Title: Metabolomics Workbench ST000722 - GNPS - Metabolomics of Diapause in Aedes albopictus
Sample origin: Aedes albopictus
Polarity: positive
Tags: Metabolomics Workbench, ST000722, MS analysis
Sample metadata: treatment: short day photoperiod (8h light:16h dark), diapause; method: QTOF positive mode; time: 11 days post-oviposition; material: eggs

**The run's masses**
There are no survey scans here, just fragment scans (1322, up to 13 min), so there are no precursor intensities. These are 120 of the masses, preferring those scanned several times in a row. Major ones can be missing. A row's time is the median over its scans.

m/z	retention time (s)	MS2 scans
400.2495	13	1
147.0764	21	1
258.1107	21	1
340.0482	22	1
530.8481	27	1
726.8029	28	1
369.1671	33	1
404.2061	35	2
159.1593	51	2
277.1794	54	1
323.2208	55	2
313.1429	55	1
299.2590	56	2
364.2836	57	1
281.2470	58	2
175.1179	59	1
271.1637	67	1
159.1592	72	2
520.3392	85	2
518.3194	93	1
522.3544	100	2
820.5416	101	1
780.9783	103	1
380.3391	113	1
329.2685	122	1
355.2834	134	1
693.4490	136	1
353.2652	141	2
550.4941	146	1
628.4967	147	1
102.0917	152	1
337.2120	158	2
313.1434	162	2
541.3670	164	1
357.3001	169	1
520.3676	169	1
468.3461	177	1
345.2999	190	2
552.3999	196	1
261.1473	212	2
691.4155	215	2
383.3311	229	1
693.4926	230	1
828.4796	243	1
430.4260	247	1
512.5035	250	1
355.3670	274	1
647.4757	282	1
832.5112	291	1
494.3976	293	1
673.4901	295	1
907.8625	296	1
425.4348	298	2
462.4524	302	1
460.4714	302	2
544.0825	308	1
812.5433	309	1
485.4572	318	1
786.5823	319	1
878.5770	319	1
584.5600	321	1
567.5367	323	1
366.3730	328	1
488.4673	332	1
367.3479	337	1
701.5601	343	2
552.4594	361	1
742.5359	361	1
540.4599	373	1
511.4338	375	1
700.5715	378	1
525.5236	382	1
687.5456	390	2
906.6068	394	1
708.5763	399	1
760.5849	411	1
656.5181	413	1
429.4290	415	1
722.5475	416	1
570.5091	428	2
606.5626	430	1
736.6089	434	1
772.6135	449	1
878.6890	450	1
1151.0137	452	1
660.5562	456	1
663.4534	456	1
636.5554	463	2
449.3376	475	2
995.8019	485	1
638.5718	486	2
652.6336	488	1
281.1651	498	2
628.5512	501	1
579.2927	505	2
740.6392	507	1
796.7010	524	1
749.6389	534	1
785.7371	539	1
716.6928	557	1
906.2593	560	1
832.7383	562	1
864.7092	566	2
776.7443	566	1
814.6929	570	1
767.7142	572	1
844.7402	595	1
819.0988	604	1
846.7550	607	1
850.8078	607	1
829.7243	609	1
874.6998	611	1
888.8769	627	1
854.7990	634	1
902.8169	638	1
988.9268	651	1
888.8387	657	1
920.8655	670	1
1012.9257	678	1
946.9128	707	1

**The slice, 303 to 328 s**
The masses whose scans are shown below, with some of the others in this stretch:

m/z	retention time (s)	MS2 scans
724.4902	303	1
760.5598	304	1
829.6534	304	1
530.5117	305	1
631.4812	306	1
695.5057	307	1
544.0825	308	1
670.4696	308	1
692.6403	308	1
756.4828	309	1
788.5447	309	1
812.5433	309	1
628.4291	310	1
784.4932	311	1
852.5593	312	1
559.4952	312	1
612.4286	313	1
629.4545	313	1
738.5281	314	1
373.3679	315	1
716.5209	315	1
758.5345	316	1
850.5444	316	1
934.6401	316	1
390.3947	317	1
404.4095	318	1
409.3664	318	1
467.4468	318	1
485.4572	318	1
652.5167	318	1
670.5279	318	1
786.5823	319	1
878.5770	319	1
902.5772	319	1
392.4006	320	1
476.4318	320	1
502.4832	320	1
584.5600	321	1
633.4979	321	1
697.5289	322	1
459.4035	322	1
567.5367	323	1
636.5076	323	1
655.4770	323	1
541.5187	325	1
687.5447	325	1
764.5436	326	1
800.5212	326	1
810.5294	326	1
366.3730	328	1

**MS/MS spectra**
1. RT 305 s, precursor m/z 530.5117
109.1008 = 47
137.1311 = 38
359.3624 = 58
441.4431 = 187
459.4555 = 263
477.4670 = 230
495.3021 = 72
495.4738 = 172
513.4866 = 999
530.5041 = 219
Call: Candidate ion formulas, none certain: C32H68NO4+ 0.71. If right, neutral C32H64O4, [M+NH4]+. If C32H68NO4+: fragments: 513.4866 C32H65O4+, 495.4738 C32H63O3+, 477.4670 C32H61O2+, 459.4555 C32H59O+, 441.4431 C32H57+, 109.1008 C8H13+. Neutral losses: NH3 to 513.4866, H2O + NH3 to 495.4738.

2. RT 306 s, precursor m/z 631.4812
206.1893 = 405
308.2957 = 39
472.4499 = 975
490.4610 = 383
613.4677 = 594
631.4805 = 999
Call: Likely the lipid PE-Cer 32:2;O2 (C34H67N2O6P, [M+H]+).
Peak assignments:
- 206.1893 C14H24N+
- 472.4499 C32H58NO+
- 490.4610 C32H60NO2+
- 613.4677 C34H66N2O5P+ (loss of H2O)
- 631.4805 precursor

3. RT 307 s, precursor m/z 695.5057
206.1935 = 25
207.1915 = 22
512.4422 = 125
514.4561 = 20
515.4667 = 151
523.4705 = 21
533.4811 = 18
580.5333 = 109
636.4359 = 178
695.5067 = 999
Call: Lipid SM 32:2;O2 (C37H73N2O6P, [M+Na]+); chains and positions are not fixed.
Peak assignments:
- 636.4359 C34H64NNaO6P+ (loss of C3H9N)
- 695.5067 precursor

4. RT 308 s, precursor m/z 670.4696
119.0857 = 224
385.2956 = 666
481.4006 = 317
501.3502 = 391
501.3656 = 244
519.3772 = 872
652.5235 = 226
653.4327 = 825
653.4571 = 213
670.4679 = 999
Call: By mass alone: 119.0857 C9H11+.

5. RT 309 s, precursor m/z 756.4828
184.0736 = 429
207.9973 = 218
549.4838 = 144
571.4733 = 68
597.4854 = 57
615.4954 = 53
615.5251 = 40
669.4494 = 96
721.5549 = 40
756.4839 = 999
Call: The ion is C38H72NNaO10P+.
Peak assignments:
- 207.9973 C3H8NNaO6P+
- 571.4733 C37H63O4+
- 615.4954 C37H68NaO5+
- 756.4839 precursor

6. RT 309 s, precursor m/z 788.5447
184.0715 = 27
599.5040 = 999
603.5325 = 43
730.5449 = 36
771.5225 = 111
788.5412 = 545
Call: Level 3: PG 36:4 | C42H75O10P | [M+NH4]+.
Peak assignments:
- 599.5040 C39H67O4+
- 603.5325 C39H71O4+
- 788.5412 precursor

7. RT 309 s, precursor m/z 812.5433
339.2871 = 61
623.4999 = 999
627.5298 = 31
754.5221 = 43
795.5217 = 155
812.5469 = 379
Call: Lipid: PG 38:6 (C44H75O10P, [M+NH4]+).
Peak assignments:
- 339.2871 C21H39O3+
- 812.5469 precursor

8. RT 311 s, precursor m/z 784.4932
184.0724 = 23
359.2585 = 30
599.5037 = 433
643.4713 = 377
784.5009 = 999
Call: Level 4: C45H71NO8P+.
Peak assignments:
- 184.0724 C5H15NO4P+
- 359.2585 C23H35O3+
- 599.5037 C39H67O4+
- 643.4713 C43H63O4+

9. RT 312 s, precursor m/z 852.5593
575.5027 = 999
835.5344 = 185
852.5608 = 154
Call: Ion C43H83NO13P+, likely [M+NH4]+ of C43H79O13P; structure open.
Peak assignments:
- 575.5027 C37H67O4+
- 835.5344 C43H80O13P+ (loss of NH3)
- 852.5608 precursor

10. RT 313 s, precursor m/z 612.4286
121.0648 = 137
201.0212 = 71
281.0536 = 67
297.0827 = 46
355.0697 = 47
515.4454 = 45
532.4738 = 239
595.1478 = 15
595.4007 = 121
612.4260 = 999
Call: Neutral losses: NH3 to 595.4007. By mass alone: 121.0648 C8H9O+.

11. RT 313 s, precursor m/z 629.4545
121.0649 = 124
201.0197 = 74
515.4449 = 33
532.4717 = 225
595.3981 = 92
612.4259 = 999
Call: Neutral losses: NH3 to 612.4259. By mass alone: 121.0649 C8H9O+.

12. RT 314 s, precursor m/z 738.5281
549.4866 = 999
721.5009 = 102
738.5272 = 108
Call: Ion C38H77NO10P+, likely [M+NH4]+ of C38H73O10P; structure open.
Peak assignments:
- 549.4866 C35H65O4+
- 721.5009 C38H74O10P+ (loss of NH3)
- 738.5272 precursor

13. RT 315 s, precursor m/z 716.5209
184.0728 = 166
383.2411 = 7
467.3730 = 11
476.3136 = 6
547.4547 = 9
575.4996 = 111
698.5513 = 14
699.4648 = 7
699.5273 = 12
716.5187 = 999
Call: The ion is C39H75NO8P+. Likely class: Glycerophospholipids.
Peak assignments:
- 184.0728 C5H15NO4P+
- 467.3730 C28H51O5+
- 575.4996 C37H67O4+
- 716.5187 precursor

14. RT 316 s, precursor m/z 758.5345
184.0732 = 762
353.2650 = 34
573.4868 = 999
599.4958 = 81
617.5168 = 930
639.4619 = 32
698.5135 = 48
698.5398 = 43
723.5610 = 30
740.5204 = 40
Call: Best ion formula, uncertain: C41H77NO9P+.
Peak assignments:
- 184.0732 C5H15NO4P+
- 573.4868 C37H65O4+
- 617.5168 C39H69O5+
- 698.5135 C39H73NO7P+ (loss of C2H4O2)

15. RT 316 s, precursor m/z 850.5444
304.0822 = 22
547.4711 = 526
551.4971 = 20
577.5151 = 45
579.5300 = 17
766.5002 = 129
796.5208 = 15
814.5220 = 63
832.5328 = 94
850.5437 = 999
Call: Neutral losses: H2O to 832.5328, 2 H2O to 814.5220.

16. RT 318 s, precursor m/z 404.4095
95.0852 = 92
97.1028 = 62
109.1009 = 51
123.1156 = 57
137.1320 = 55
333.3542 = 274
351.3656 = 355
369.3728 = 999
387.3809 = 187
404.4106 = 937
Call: Ion C24H54NO3+, likely [M+NH4]+ of C24H50O3; structure open. Likely class: Fatty Acyls.
Peak assignments:
- 95.0852 C7H11+
- 109.1009 C8H13+
- 137.1320 C10H17+
- 369.3728 C24H49O2+ (loss of H2O + NH3)
- 387.3809 C24H51O3+ (loss of NH3)
- 404.4106 precursor
Ranked candidates for C24H50O3 [M+NH4]+:
- CCCCCCCCCCCCCCCCCCCCCC(O)C(O)CO (in silico), p=5%
- OCCCCCCCCCCCCCCCCCCCCCCC(O)CO (in silico), p=3%
- 18,20-dimethyldocosane-1,19,21-triol, CC(O)C(C)C(O)C(C)CCCCCCCCCCCCCCCCCO, p=3%
- none of these, p=89%

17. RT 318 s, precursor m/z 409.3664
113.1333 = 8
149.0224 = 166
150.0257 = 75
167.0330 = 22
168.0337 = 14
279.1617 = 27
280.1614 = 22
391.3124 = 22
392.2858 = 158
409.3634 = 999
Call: Appears at about the same time as scan 16, and together they fit one molecule, C24H50O3, as [M+NH4]+ there and [M+Na]+ here. The ion is then C24H50NaO3+.

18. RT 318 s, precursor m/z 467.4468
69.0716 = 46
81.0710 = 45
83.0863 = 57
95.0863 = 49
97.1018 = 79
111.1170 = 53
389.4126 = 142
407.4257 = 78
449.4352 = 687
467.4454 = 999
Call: The ion is C30H59O3+. Likely class: Fatty Acyls.
Peak assignments:
- 83.0863 C6H11+
- 95.0863 C7H11+
- 97.1018 C7H13+
- 111.1170 C8H15+
- 389.4126 C28H53+ (loss of C2H6O3)
- 407.4257 C28H55O+ (loss of C2H4O2)
- 449.4352 C30H57O2+ (loss of H2O)
- 467.4454 precursor

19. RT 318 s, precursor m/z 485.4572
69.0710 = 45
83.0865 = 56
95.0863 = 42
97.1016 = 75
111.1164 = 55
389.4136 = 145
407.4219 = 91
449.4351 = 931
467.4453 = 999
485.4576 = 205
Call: The ion is C30H61O4+. Likely class: Fatty Acyls.
Peak assignments:
- 95.0863 C7H11+
- 97.1016 C7H13+
- 111.1164 C8H15+
- 389.4136 C28H53+
- 407.4219 C28H55O+ (loss of C2H6O3)
- 449.4351 C30H57O2+ (loss of 2 H2O)
- 467.4453 C30H59O3+ (loss of H2O)
- 485.4576 precursor

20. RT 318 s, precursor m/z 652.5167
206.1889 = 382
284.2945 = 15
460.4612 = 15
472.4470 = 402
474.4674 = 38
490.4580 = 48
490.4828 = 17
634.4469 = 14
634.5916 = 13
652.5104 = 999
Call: Likely the lipid HexCer 32:2;O2 (C38H71NO8, [M+H-H2O]+).
Peak assignments:
- 206.1889 C14H24N+
- 474.4674 C32H60NO+
- 652.5104 precursor

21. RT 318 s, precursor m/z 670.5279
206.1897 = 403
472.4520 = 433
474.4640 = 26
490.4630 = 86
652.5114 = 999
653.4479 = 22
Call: Appears at about the same time as scan 20, and the two masses fit one molecule, C38H71NO8, as [M+H-H2O]+ there and [M+H]+ here. A weak lead: HexCer 32:2;O2, C38H71NO8, [M+H]+.
Peak assignments:
- 206.1897 C14H24N+
- 472.4520 C32H58NO+
- 490.4630 C32H60NO2+
- 652.5114 C38H70NO7+ (loss of H2O)

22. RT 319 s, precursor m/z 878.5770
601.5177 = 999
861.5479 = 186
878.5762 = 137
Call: Ion C45H85NO13P+, likely [M+NH4]+ of C45H81O13P; structure open. Likely class: Glycerophospholipids.
Peak assignments:
- 601.5177 C39H69O4+
- 861.5479 C45H82O13P+ (loss of NH3)
- 878.5762 precursor

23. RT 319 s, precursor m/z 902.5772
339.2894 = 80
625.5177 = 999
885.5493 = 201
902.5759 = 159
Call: Ion C47H85NO13P+, likely [M+NH4]+ of C47H81O13P; structure open. Likely class: Glycerophospholipids.
Peak assignments:
- 339.2894 C21H39O3+
- 885.5493 C47H82O13P+ (loss of NH3)
- 902.5759 precursor

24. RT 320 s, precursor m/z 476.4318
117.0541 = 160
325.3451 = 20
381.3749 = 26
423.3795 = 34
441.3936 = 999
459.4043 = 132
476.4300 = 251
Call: Ion C27H58NO5+, likely [M+NH4]+ of C27H54O5; structure open.
Peak assignments:
- 117.0541 C5H9O3+
- 441.3936 C27H53O4+ (loss of H2O + NH3)
- 459.4043 C27H55O5+ (loss of NH3)
- 476.4300 precursor

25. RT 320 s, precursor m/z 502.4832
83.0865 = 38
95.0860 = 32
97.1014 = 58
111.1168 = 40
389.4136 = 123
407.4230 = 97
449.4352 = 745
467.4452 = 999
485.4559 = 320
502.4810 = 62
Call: Ion C30H64NO4+, likely [M+NH4]+ of C30H60O4; structure open.
Peak assignments:
- 97.1014 C7H13+
- 389.4136 C28H53+
- 407.4230 C28H55O+
- 449.4352 C30H57O2+ (loss of 2 H2O + NH3)
- 467.4452 C30H59O3+ (loss of H2O + NH3)
- 485.4559 C30H61O4+ (loss of NH3)
- 502.4810 precursor

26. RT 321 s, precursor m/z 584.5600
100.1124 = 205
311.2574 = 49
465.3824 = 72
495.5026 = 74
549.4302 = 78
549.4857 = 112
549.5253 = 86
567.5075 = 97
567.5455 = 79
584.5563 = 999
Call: Best ion formula, uncertain: C36H74NO4+.

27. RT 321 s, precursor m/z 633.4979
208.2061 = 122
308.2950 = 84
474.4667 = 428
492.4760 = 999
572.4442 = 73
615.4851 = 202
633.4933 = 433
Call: Likely the lipid PE-Cer 32:1;O2 (C34H69N2O6P, [M+H]+).
Peak assignments:
- 208.2061 C14H26N+
- 308.2950 C20H38NO+
- 474.4667 C32H60NO+
- 492.4760 C32H62NO2+
- 572.4442 C32H63NO5P+ (loss of C2H7NO)
- 615.4851 C34H68N2O5P+ (loss of H2O)
- 633.4933 precursor

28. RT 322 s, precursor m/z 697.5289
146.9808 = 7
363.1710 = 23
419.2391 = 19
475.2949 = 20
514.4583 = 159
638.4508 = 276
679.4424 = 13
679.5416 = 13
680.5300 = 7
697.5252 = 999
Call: Lipid SM 32:1;O2 (C37H75N2O6P, [M+Na]+); chains and positions are not fixed.
Peak assignments:
- 638.4508 C34H66NNaO6P+ (loss of C3H9N)
- 697.5252 precursor

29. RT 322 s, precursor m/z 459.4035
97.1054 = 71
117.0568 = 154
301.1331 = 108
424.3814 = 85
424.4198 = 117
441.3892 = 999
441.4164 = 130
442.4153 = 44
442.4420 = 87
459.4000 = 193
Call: Comes out with scan 24, and the two masses fit one molecule, C27H54O5, as [M+NH4]+ there and [M+H]+ here. That would make the ion C27H55O5+.

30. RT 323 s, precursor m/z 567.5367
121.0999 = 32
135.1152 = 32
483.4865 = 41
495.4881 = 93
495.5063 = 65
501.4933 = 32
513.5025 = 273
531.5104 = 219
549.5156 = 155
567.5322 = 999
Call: Neutral losses: 3 H2O to 513.5025.

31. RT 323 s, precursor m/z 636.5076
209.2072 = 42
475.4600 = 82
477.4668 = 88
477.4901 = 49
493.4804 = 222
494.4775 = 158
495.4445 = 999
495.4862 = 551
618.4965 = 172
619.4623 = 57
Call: Neutral losses: H2O to 618.4965, C2H8NO4P to 495.4862.

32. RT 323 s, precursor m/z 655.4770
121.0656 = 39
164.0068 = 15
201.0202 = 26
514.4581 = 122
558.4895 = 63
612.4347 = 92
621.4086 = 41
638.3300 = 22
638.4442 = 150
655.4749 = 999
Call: Comes out with scan 27, and the two masses fit one molecule, C34H69N2O6P, as [M+H]+ there and [M+Na]+ here. The ion is then C34H69N2NaO6P+.
Peak assignments:
- 514.4581 C32H61NNaO2+
- 612.4347 C32H64NNaO6P+ (loss of C2H5N)
- 655.4749 precursor

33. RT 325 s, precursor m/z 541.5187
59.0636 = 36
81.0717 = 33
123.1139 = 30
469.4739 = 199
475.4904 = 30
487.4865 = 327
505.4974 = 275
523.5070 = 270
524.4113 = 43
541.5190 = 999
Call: Best ion formula, uncertain: C34H69O4+.
Peak assignments:
- 469.4739 C34H61+
- 487.4865 C34H63O+ (loss of 3 H2O)
- 505.4974 C34H65O2+ (loss of 2 H2O)
- 523.5070 C34H67O3+ (loss of H2O)
- 541.5190 precursor

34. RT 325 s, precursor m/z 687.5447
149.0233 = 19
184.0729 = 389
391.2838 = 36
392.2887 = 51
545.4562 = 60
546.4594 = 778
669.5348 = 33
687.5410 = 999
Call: [M+H]+ of SM 33:2;O2, C38H75N2O6P (rule-based lipid annotation).
Peak assignments:
- 184.0729 C5H15NO4P+
- 669.5348 C38H74N2O5P+ (loss of H2O)
- 687.5410 precursor

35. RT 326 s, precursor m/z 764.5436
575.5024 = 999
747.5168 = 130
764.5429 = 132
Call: Ion C40H79NO10P+, likely [M+NH4]+ of C40H75O10P; structure open.
Peak assignments:
- 575.5024 C37H67O4+
- 747.5168 C40H76O10P+ (loss of NH3)
- 764.5429 precursor

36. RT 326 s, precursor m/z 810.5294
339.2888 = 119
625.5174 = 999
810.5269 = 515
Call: The ion is C44H77NO10P+.
Peak assignments:
- 339.2888 C21H39O3+
- 810.5269 precursor

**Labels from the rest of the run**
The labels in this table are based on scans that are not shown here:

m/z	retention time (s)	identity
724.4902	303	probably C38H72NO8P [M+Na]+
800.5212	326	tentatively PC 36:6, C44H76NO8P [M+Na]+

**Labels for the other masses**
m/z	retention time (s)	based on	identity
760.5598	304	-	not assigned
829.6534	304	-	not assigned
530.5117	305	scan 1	not assigned
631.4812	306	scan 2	likely PE-Cer 32:2;O2, C34H67N2O6P [M+H]+
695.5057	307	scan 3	SM 32:2;O2, C37H73N2O6P [M+Na]+
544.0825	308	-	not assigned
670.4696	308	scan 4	not assigned
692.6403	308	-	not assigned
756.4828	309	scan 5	C38H72NNaO10P+
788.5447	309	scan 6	PG 36:4 or its isomer BMP, C42H75O10P [M+NH4]+
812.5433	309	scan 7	PG 38:6 or its isomer BMP, C44H75O10P [M+NH4]+
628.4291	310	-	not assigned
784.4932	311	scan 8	C45H71NO8P+
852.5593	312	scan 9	probably C43H79O13P [M+NH4]+
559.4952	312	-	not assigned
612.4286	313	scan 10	not assigned
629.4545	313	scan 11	not assigned
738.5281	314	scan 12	probably C38H73O10P [M+NH4]+
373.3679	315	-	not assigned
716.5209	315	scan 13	C39H75NO8P+
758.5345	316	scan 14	tentatively C41H77NO9P+
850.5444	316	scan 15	not assigned
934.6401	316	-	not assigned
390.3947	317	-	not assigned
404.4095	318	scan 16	probably C24H50O3 [M+NH4]+
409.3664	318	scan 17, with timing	probably [M+Na]+ of the molecule that gives 404.4095 (C24H50O3)
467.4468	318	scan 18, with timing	probably [M+H-H2O]+ of the molecule that gives 502.4832 (C30H60O4)
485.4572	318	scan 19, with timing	probably [M+H]+ of the molecule that gives 502.4832 (C30H60O4)
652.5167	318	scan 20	likely HexCer 32:2;O2, C38H71NO8 [M+H-H2O]+
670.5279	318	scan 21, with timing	probably [M+H]+ of the molecule that gives 652.5167 (likely HexCer 32:2;O2)
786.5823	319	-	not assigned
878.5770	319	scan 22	probably C45H81O13P [M+NH4]+
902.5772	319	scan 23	probably C47H81O13P [M+NH4]+
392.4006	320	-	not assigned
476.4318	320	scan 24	probably C27H54O5 [M+NH4]+
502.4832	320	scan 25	probably C30H60O4 [M+NH4]+
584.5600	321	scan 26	tentatively C36H74NO4+
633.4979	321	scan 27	likely PE-Cer 32:1;O2, C34H69N2O6P [M+H]+
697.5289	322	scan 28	SM 32:1;O2, C37H75N2O6P [M+Na]+
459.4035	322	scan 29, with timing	probably [M+H]+ of the molecule that gives 476.4318 (C27H54O5)
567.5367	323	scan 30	not assigned
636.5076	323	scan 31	not assigned
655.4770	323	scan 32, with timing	probably [M+Na]+ of the molecule that gives 633.4979 (likely PE-Cer 32:1;O2)
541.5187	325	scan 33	tentatively C34H69O4+
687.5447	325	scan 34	SM 33:2;O2, C38H75N2O6P [M+H]+
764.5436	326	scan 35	probably C40H75O10P [M+NH4]+
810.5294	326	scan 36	C44H77NO10P+
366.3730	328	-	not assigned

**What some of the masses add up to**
- At 318 s, 2 masses probably come from one molecule, C24H50O3: 404.4095 [M+NH4]+ and 409.3664 [M+Na]+.
- At 318 s, 2 masses probably come from one molecule, likely HexCer 32:2;O2 (C38H71NO8): 652.5167 [M+H-H2O]+ and 670.5279 [M+H]+.
- At 320 s, 2 masses probably come from one molecule, C27H54O5: 476.4318 [M+NH4]+ and 459.4035 [M+H]+.
- At 320 s, 3 masses probably come from one molecule, C30H60O4: 502.4832 [M+NH4]+, 485.4572 [M+H]+ and 467.4468 [M+H-H2O]+.
- At 321 s, 2 masses probably come from one molecule, likely PE-Cer 32:1;O2 (C34H69N2O6P): 633.4979 [M+H]+ and 655.4770 [M+Na]+.